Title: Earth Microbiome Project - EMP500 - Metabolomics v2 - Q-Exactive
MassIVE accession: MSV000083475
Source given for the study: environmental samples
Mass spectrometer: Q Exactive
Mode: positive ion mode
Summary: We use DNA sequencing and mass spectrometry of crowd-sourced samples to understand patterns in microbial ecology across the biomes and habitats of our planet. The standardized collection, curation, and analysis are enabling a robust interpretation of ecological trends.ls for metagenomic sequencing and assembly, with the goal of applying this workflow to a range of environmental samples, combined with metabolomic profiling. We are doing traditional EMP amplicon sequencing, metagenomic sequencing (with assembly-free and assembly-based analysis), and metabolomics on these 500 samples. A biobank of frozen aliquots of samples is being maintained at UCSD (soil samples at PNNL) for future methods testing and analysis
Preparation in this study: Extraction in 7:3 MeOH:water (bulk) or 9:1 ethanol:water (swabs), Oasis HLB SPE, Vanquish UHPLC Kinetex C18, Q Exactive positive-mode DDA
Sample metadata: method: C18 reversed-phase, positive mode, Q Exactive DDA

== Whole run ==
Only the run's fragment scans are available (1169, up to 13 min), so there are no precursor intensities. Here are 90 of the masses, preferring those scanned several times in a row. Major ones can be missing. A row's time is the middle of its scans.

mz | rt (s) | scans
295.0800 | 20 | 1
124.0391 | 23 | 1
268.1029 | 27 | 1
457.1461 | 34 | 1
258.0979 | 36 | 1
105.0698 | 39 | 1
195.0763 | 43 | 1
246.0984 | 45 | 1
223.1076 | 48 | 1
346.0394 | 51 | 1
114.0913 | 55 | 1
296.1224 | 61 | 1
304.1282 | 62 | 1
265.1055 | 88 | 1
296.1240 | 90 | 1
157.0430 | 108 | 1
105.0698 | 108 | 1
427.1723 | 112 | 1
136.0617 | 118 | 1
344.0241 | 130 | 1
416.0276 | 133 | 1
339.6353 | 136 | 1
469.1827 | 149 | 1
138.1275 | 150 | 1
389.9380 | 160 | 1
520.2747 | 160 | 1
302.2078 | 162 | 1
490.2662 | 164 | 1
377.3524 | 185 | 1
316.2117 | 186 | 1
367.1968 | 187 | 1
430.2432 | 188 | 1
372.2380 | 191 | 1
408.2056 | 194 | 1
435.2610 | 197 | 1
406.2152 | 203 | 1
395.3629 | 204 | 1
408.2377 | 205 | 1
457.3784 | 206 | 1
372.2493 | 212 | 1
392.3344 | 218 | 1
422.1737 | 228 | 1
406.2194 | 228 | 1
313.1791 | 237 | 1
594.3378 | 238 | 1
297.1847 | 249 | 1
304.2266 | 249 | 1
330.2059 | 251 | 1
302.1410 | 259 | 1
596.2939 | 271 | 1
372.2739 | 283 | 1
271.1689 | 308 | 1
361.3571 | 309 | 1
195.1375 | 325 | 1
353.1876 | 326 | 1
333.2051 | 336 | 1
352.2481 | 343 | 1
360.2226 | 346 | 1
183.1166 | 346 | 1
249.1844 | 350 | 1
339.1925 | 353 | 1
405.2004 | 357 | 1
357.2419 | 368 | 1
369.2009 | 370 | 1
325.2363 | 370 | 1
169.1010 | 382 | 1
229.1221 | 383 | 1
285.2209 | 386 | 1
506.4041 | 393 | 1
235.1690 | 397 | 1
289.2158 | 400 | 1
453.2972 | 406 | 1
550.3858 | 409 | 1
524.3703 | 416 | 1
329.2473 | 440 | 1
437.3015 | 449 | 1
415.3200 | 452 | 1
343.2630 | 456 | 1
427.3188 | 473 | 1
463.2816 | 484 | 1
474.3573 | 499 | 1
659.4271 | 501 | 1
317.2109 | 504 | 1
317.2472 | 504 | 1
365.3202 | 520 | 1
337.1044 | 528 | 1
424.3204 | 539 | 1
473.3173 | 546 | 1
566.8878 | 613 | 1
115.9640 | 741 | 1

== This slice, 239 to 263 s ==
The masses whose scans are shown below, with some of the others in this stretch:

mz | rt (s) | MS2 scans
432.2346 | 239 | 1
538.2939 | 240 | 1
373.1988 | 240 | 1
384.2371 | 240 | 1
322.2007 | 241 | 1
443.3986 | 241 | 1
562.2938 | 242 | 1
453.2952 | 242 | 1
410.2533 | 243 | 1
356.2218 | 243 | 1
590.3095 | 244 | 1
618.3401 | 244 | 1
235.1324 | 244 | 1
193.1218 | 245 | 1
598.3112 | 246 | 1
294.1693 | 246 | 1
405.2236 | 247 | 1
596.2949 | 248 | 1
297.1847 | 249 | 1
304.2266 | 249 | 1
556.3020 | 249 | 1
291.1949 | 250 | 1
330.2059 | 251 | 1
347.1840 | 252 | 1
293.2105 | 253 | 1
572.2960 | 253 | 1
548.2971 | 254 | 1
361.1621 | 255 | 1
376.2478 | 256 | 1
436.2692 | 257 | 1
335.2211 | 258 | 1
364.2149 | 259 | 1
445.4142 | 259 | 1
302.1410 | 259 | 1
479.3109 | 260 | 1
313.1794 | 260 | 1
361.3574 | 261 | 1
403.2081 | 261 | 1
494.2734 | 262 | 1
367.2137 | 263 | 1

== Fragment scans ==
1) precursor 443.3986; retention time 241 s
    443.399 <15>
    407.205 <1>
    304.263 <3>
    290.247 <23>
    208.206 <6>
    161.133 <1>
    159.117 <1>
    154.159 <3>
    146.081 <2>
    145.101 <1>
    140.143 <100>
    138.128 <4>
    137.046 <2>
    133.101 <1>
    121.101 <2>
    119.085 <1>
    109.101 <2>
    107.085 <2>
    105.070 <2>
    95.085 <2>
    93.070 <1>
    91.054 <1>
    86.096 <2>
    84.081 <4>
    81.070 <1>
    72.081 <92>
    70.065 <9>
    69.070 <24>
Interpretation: Likely formula C29H50N2O ([M+H]+, ion C29H51N2O+). Confidence 0.90.
Peak formulas, by exact mass:
  69.070 C5H9+
  70.065 C4H8N+
  72.081 C4H10N+
  138.128 C9H16N+
  140.143 C9H18N+
  208.206 C14H26N+
  290.247 C19H32NO+
  443.399 precursor
Ranked candidates for C29H50N2O [M+H]+:
  CC(C)=CCNCCCCN(CC=C(C)C)CC1C(C)=CCC2C(C)(C)C(=O)CCC12C (53%)
  something else (47%)

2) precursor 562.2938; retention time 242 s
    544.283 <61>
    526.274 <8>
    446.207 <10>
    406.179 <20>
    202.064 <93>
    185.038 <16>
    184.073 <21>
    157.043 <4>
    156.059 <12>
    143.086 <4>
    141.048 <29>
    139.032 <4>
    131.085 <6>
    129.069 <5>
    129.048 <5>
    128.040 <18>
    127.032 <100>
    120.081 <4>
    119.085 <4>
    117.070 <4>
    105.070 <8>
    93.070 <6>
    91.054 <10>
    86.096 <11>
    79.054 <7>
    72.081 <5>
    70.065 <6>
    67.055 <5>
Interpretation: Losses from the precursor: H2O to 544.283. Ranked ion formulas (unconfirmed): C29H44N3O6S+, score 0.81. The first would be C29H43N3O6S as [M+H]+. If C29H44N3O6S+: fragments: 544.283 C29H42N3O5S+, 526.274 C29H40N3O4S+, 406.179 C20H28N3O4S+, 157.043 C6H9N2OS+, 156.059 C6H10N3S+, 143.086 C11H11+, 141.048 C6H9N2S+, 139.032 C6H7N2S+, 131.085 C10H11+, 129.069 C10H9+, 129.048 C5H9N2S+, 127.032 C5H7N2S+, 119.085 C9H11+, 117.070 C9H9+, 105.070 C8H9+, 93.070 C7H9+, 91.054 C7H7+, 86.096 C5H12N+, 79.054 C6H7+, 72.081 C4H10N+, 70.065 C4H8N+, 67.055 C5H7+. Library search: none.

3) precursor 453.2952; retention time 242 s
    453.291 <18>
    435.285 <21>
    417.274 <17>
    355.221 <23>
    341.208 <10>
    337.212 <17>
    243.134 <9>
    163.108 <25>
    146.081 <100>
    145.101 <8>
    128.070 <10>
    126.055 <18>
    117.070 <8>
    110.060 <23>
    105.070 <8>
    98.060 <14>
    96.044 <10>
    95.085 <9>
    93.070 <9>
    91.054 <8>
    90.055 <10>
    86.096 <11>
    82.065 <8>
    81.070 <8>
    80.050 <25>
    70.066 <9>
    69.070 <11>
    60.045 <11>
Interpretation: Composition C24H41N2O6+; not identified further. Confidence 0.98.
Peak formulas, by exact mass:
  60.045 C2H6NO+
  69.070 C5H9+
  70.066 C4H8N+
  80.050 C5H6N+
  81.070 C6H9+
  82.065 C5H8N+
  86.096 C5H12N+
  90.055 C3H8NO2+
  91.054 C7H7+
  93.070 C7H9+
  95.085 C7H11+
  96.044 C5H6NO+
  98.060 C5H8NO+
  105.070 C8H9+
  110.060 C6H8NO+
  117.070 C9H9+
  126.055 C6H8NO2+
  128.070 C6H10NO2+
  145.101 C11H13+
  146.081 C6H12NO3+
  163.108 C6H15N2O3+
  243.134 C11H19N2O4+
  337.212 C18H29N2O4+
  341.208 C17H29N2O5+
  355.221 C18H31N2O5+
  417.274 C24H37N2O4+
  435.285 C24H39N2O5+
  453.291 precursor

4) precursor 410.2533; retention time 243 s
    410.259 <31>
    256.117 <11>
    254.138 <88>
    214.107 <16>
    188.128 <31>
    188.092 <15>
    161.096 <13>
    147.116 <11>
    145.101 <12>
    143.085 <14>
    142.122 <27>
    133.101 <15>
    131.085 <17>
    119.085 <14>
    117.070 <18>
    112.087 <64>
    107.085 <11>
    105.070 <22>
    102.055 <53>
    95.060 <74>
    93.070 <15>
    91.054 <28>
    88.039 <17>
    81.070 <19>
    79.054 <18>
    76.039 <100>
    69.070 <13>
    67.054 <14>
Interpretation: Ion formula probably C22H36NO6+. Confidence 0.70.
Peak formulas, by exact mass:
  67.054 C5H7+
  69.070 C5H9+
  76.039 C2H6NO2+
  79.054 C6H7+
  81.070 C6H9+
  88.039 C3H6NO2+
  91.054 C7H7+
  93.070 C7H9+
  102.055 C4H8NO2+
  105.070 C8H9+
  107.085 C8H11+
  117.070 C9H9+
  119.085 C9H11+
  131.085 C10H11+
  133.101 C10H13+
  142.122 C8H16NO+
  143.085 C11H11+
  145.101 C11H13+
  147.116 C11H15+
  161.096 C11H13O+
  188.092 C8H14NO4+
  188.128 C9H18NO3+
  214.107 C10H16NO4+
  254.138 C13H20NO4+
  256.117 C12H18NO5+

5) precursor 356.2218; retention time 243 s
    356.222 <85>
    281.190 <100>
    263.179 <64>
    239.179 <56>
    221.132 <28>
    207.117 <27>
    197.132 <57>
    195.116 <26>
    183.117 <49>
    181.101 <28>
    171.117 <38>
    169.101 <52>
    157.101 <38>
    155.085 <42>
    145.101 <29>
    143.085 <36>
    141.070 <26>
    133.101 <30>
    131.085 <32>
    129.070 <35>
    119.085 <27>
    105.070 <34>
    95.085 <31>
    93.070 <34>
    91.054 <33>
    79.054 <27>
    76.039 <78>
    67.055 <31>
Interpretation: Ion formula probably C22H30NO3+. Confidence 0.78.
Peak formulas, by exact mass:
  67.055 C5H7+
  76.039 C2H6NO2+
  79.054 C6H7+
  91.054 C7H7+
  93.070 C7H9+
  95.085 C7H11+
  105.070 C8H9+
  119.085 C9H11+
  129.070 C10H9+
  131.085 C10H11+
  133.101 C10H13+
  141.070 C11H9+
  143.085 C11H11+
  145.101 C11H13+
  155.085 C12H11+
  157.101 C12H13+
  169.101 C13H13+
  171.117 C13H15+
  181.101 C14H13+
  183.117 C14H15+
  195.116 C15H15+
  197.132 C15H17+
  207.117 C16H15+
  221.132 C17H17+
  239.179 C18H23+
  263.179 C20H23+
  281.190 C20H25O+
  356.222 precursor

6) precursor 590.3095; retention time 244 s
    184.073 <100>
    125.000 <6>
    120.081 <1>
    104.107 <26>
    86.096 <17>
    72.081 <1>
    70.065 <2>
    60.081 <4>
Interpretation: Ion formula probably C28H49NO10P+. Confidence 0.75.
Peak formulas, by exact mass:
  86.096 C5H12N+
  104.107 C5H14NO+
  125.000 C2H6O4P+
  184.073 C5H15NO4P+

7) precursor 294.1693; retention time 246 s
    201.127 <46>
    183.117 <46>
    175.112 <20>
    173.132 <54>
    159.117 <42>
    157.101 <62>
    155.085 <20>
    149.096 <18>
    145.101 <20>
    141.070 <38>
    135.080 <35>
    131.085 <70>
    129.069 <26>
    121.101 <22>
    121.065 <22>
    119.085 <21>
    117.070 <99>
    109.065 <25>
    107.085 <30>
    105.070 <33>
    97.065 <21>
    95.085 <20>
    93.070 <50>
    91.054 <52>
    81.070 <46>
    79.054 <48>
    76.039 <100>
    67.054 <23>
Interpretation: Composition C16H24NO4+; not identified further. Confidence 0.99. Likely class: Carboxylic acids and derivatives.
Peak formulas, by exact mass:
  67.054 C5H7+
  76.039 C2H6NO2+
  79.054 C6H7+
  81.070 C6H9+
  91.054 C7H7+
  93.070 C7H9+
  95.085 C7H11+
  97.065 C6H9O+
  105.070 C8H9+
  107.085 C8H11+
  109.065 C7H9O+
  117.070 C9H9+
  119.085 C9H11+
  121.065 C8H9O+
  121.101 C9H13+
  129.069 C10H9+
  131.085 C10H11+
  135.080 C9H11O+
  141.070 C11H9+
  145.101 C11H13+
  149.096 C10H13O+
  155.085 C12H11+
  157.101 C12H13+
  159.117 C12H15+
  173.132 C13H17+
  175.112 C12H15O+
  183.117 C14H15+
  201.127 C14H17O+

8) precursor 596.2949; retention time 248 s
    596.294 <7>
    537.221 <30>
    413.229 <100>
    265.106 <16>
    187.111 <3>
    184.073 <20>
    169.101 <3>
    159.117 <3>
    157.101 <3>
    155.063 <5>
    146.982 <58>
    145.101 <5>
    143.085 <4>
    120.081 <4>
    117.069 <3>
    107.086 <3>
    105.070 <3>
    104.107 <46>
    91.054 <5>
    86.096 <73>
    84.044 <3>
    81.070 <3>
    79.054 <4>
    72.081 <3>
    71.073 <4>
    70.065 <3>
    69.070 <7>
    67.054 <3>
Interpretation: Likely formula C28H48NO9P ([M+Na]+, ion C28H48NNaO9P+). Confidence 0.94.
Peak formulas, by exact mass:
  69.070 C5H9+
  86.096 C5H12N+
  91.054 C7H7+
  104.107 C5H14NO+
  145.101 C11H13+
  146.982 C2H5NaO4P+
  537.221 C25H39NaO9P+
  596.294 precursor

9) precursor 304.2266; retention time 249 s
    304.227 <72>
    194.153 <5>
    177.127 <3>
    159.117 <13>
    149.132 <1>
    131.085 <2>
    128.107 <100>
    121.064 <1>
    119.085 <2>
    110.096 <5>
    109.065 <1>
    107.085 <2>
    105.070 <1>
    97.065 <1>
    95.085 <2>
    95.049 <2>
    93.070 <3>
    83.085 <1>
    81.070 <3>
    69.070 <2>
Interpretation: Composition C19H30NO2+; not identified further. Confidence 0.94.
Peak formulas, by exact mass:
  110.096 C7H12N+
  128.107 C7H14NO+
  159.117 C12H15+
  194.153 C12H20NO+
  304.227 precursor

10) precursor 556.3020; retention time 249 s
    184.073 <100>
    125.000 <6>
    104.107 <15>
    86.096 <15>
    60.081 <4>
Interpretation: Composition C28H47NO8P+; not identified further. Confidence 0.99. Likely class: Glycerophospholipids.
Peak formulas, by exact mass:
  86.096 C5H12N+
  104.107 C5H14NO+
  125.000 C2H6O4P+
  184.073 C5H15NO4P+

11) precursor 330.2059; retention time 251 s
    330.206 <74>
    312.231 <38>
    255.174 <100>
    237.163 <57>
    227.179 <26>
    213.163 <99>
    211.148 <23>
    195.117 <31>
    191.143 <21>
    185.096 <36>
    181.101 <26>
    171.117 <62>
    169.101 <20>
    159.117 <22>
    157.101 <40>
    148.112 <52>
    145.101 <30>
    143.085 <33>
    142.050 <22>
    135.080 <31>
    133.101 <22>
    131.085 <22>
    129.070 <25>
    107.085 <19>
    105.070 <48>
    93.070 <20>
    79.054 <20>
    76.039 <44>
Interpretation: Ion formula probably C20H28NO3+. Confidence 0.53.
Peak formulas, by exact mass:
  76.039 C2H6NO2+
  79.054 C6H7+
  93.070 C7H9+
  105.070 C8H9+
  107.085 C8H11+
  129.070 C10H9+
  131.085 C10H11+
  133.101 C10H13+
  135.080 C9H11O+
  142.050 C6H8NO3+
  143.085 C11H11+
  145.101 C11H13+
  148.112 C10H14N+
  157.101 C12H13+
  159.117 C12H15+
  169.101 C13H13+
  171.117 C13H15+
  181.101 C14H13+
  185.096 C13H13O+
  191.143 C13H19O+
  195.117 C15H15+
  211.148 C16H19+
  213.163 C16H21+
  227.179 C17H23+
  237.163 C18H21+
  255.174 C18H23O+
  330.206 precursor

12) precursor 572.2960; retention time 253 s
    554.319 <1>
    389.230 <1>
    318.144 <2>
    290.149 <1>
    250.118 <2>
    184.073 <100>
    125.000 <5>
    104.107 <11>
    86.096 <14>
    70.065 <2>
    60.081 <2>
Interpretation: Ranked ion formulas (unconfirmed): C26H48NNaO9P+, score 0.52; C30H42N3O8+, score 0.26. The first would be C26H48NO9P as [M+Na]+. If C26H48NNaO9P+: assigned product ions: 104.107 C5H14NO+, 86.096 C5H12N+. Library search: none.

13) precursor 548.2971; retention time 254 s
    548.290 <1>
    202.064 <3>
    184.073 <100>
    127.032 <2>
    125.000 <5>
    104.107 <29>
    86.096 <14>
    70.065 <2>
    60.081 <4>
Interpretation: By mass alone: 104.107 C5H14NO+, 86.096 C5H12N+. No formula scored well. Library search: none.

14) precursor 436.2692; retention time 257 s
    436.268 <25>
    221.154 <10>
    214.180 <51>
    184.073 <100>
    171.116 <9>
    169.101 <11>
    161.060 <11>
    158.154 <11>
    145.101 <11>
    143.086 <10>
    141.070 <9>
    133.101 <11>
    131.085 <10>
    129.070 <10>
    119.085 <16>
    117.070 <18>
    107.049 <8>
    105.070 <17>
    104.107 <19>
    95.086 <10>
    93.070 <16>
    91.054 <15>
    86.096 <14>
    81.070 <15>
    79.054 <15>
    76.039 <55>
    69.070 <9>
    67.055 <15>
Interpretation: Level 4: C24H38NO6+.
Peak formulas, by exact mass:
  67.055 C5H7+
  69.070 C5H9+
  79.054 C6H7+
  81.070 C6H9+
  91.054 C7H7+
  93.070 C7H9+
  95.086 C7H11+
  105.070 C8H9+
  107.049 C7H7O+
  117.070 C9H9+
  119.085 C9H11+
  129.070 C10H9+
  131.085 C10H11+
  133.101 C10H13+
  141.070 C11H9+
  143.086 C11H11+
  145.101 C11H13+
  158.154 C9H20NO+
  161.060 C10H9O2+
  169.101 C13H13+
  171.116 C13H15+
  214.180 C12H24NO2+
  221.154 C14H21O2+
  436.268 precursor

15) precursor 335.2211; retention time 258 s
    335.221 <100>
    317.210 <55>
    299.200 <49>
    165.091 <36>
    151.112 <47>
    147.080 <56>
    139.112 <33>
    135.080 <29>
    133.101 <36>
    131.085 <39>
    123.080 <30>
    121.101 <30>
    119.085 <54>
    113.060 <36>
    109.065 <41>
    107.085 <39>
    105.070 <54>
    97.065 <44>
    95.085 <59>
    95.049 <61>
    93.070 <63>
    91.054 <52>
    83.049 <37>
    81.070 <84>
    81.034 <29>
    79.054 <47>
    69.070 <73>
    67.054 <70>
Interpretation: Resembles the [M+H-H2O]+ spectrum of FA 18:3;O2 (m/z 293.2111); the precursor differs by +C2H2O. That gives C20H31O4+. Treat the relationship as a lead only.
Peak formulas, by exact mass:
  67.054 C5H7+
  69.070 C5H9+
  79.054 C6H7+
  81.034 C5H5O+
  81.070 C6H9+
  83.049 C5H7O+
  91.054 C7H7+
  93.070 C7H9+
  95.049 C6H7O+
  95.085 C7H11+
  97.065 C6H9O+
  105.070 C8H9+
  107.085 C8H11+
  109.065 C7H9O+
  113.060 C6H9O2+
  119.085 C9H11+
  121.101 C9H13+
  123.080 C8H11O+
  131.085 C10H11+
  133.101 C10H13+
  135.080 C9H11O+
  139.112 C9H15O+
  147.080 C10H11O+
  151.112 C10H15O+
  165.091 C10H13O2+
  317.210 C20H29O3+
  335.221 precursor

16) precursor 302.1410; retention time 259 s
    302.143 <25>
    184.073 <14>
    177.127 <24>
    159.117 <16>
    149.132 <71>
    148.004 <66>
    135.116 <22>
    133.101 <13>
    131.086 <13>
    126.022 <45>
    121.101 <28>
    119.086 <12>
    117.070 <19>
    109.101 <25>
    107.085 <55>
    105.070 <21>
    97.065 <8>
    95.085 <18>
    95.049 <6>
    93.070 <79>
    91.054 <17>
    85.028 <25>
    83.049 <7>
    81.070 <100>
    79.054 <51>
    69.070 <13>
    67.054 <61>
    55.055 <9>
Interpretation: Composition C14H24NO4S+; not identified further. Confidence 0.99.
Peak formulas, by exact mass:
  55.055 C4H7+
  67.054 C5H7+
  69.070 C5H9+
  79.054 C6H7+
  81.070 C6H9+
  83.049 C5H7O+
  85.028 C4H5O2+
  91.054 C7H7+
  93.070 C7H9+
  95.049 C6H7O+
  95.085 C7H11+
  97.065 C6H9O+
  105.070 C8H9+
  107.085 C8H11+
  109.101 C8H13+
  117.070 C9H9+
  119.086 C9H11+
  121.101 C9H13+
  126.022 C2H8NO3S+
  131.086 C10H11+
  133.101 C10H13+
  135.116 C10H15+
  149.132 C11H17+
  159.117 C12H15+
  177.127 C12H17O+
  302.143 precursor

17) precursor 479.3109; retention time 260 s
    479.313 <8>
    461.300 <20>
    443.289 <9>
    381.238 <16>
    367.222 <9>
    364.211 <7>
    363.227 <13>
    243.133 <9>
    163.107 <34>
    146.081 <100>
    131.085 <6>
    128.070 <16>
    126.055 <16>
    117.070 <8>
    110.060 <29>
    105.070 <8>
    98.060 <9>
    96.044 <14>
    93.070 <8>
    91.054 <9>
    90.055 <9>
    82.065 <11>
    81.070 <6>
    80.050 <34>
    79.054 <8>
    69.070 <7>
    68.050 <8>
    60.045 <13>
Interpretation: Composition C26H43N2O6+; not identified further. Confidence 0.99.
Peak formulas, by exact mass:
  60.045 C2H6NO+
  68.050 C4H6N+
  69.070 C5H9+
  79.054 C6H7+
  80.050 C5H6N+
  81.070 C6H9+
  82.065 C5H8N+
  90.055 C3H8NO2+
  91.054 C7H7+
  93.070 C7H9+
  96.044 C5H6NO+
  98.060 C5H8NO+
  105.070 C8H9+
  110.060 C6H8NO+
  117.070 C9H9+
  126.055 C6H8NO2+
  128.070 C6H10NO2+
  131.085 C10H11+
  146.081 C6H12NO3+
  163.107 C6H15N2O3+
  243.133 C11H19N2O4+
  363.227 C20H31N2O4+
  364.211 C20H30NO5+
  367.222 C19H31N2O5+
  381.238 C20H33N2O5+
  443.289 C26H39N2O4+
  461.300 C26H41N2O5+
  479.313 precursor

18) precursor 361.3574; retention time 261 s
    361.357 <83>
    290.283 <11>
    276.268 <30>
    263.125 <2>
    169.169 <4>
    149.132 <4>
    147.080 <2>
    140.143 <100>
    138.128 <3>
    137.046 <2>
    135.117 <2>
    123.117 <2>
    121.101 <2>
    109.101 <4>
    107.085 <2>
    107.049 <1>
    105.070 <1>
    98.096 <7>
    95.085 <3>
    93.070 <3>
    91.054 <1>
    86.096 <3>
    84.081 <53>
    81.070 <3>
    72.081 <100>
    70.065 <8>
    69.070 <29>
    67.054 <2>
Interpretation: Likely formula C24H44N2 ([M+H]+, ion C24H45N2+). Confidence 0.98.
Peak formulas, by exact mass:
  69.070 C5H9+
  70.065 C4H8N+
  72.081 C4H10N+
  84.081 C5H10N+
  98.096 C6H12N+
  140.143 C9H18N+
  169.169 C10H21N2+
  276.268 C19H34N+
  290.283 C20H36N+
  361.357 precursor

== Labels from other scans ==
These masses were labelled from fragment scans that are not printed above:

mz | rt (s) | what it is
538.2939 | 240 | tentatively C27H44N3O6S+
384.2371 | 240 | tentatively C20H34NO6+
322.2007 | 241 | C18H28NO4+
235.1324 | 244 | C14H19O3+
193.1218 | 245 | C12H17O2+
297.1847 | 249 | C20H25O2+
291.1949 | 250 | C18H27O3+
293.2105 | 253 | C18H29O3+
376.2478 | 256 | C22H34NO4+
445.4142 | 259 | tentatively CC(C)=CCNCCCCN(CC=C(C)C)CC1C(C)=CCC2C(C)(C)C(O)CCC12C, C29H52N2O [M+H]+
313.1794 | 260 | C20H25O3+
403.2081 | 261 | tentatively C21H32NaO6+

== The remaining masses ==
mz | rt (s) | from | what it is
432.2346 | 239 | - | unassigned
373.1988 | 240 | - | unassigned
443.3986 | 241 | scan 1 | probably C29H50N2O [M+H]+
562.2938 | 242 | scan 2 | unassigned
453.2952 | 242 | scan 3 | C24H41N2O6+
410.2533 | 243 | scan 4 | tentatively C22H36NO6+
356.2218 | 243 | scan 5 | tentatively C22H30NO3+
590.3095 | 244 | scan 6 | tentatively C28H49NO10P+
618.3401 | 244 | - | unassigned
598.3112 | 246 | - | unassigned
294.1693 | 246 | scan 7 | C16H24NO4+
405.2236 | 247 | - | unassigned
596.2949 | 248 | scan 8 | probably C28H48NO9P [M+Na]+
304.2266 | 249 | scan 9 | C19H30NO2+
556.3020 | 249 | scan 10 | C28H47NO8P+
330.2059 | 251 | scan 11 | tentatively C20H28NO3+
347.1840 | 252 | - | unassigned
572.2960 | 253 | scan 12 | unassigned
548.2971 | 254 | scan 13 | unassigned
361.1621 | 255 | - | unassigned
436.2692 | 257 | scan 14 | C24H38NO6+
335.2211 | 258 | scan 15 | C20H31O4+
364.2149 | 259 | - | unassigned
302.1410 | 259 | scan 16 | C14H24NO4S+
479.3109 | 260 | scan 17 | C26H43N2O6+
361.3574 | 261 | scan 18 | probably C24H44N2 [M+H]+
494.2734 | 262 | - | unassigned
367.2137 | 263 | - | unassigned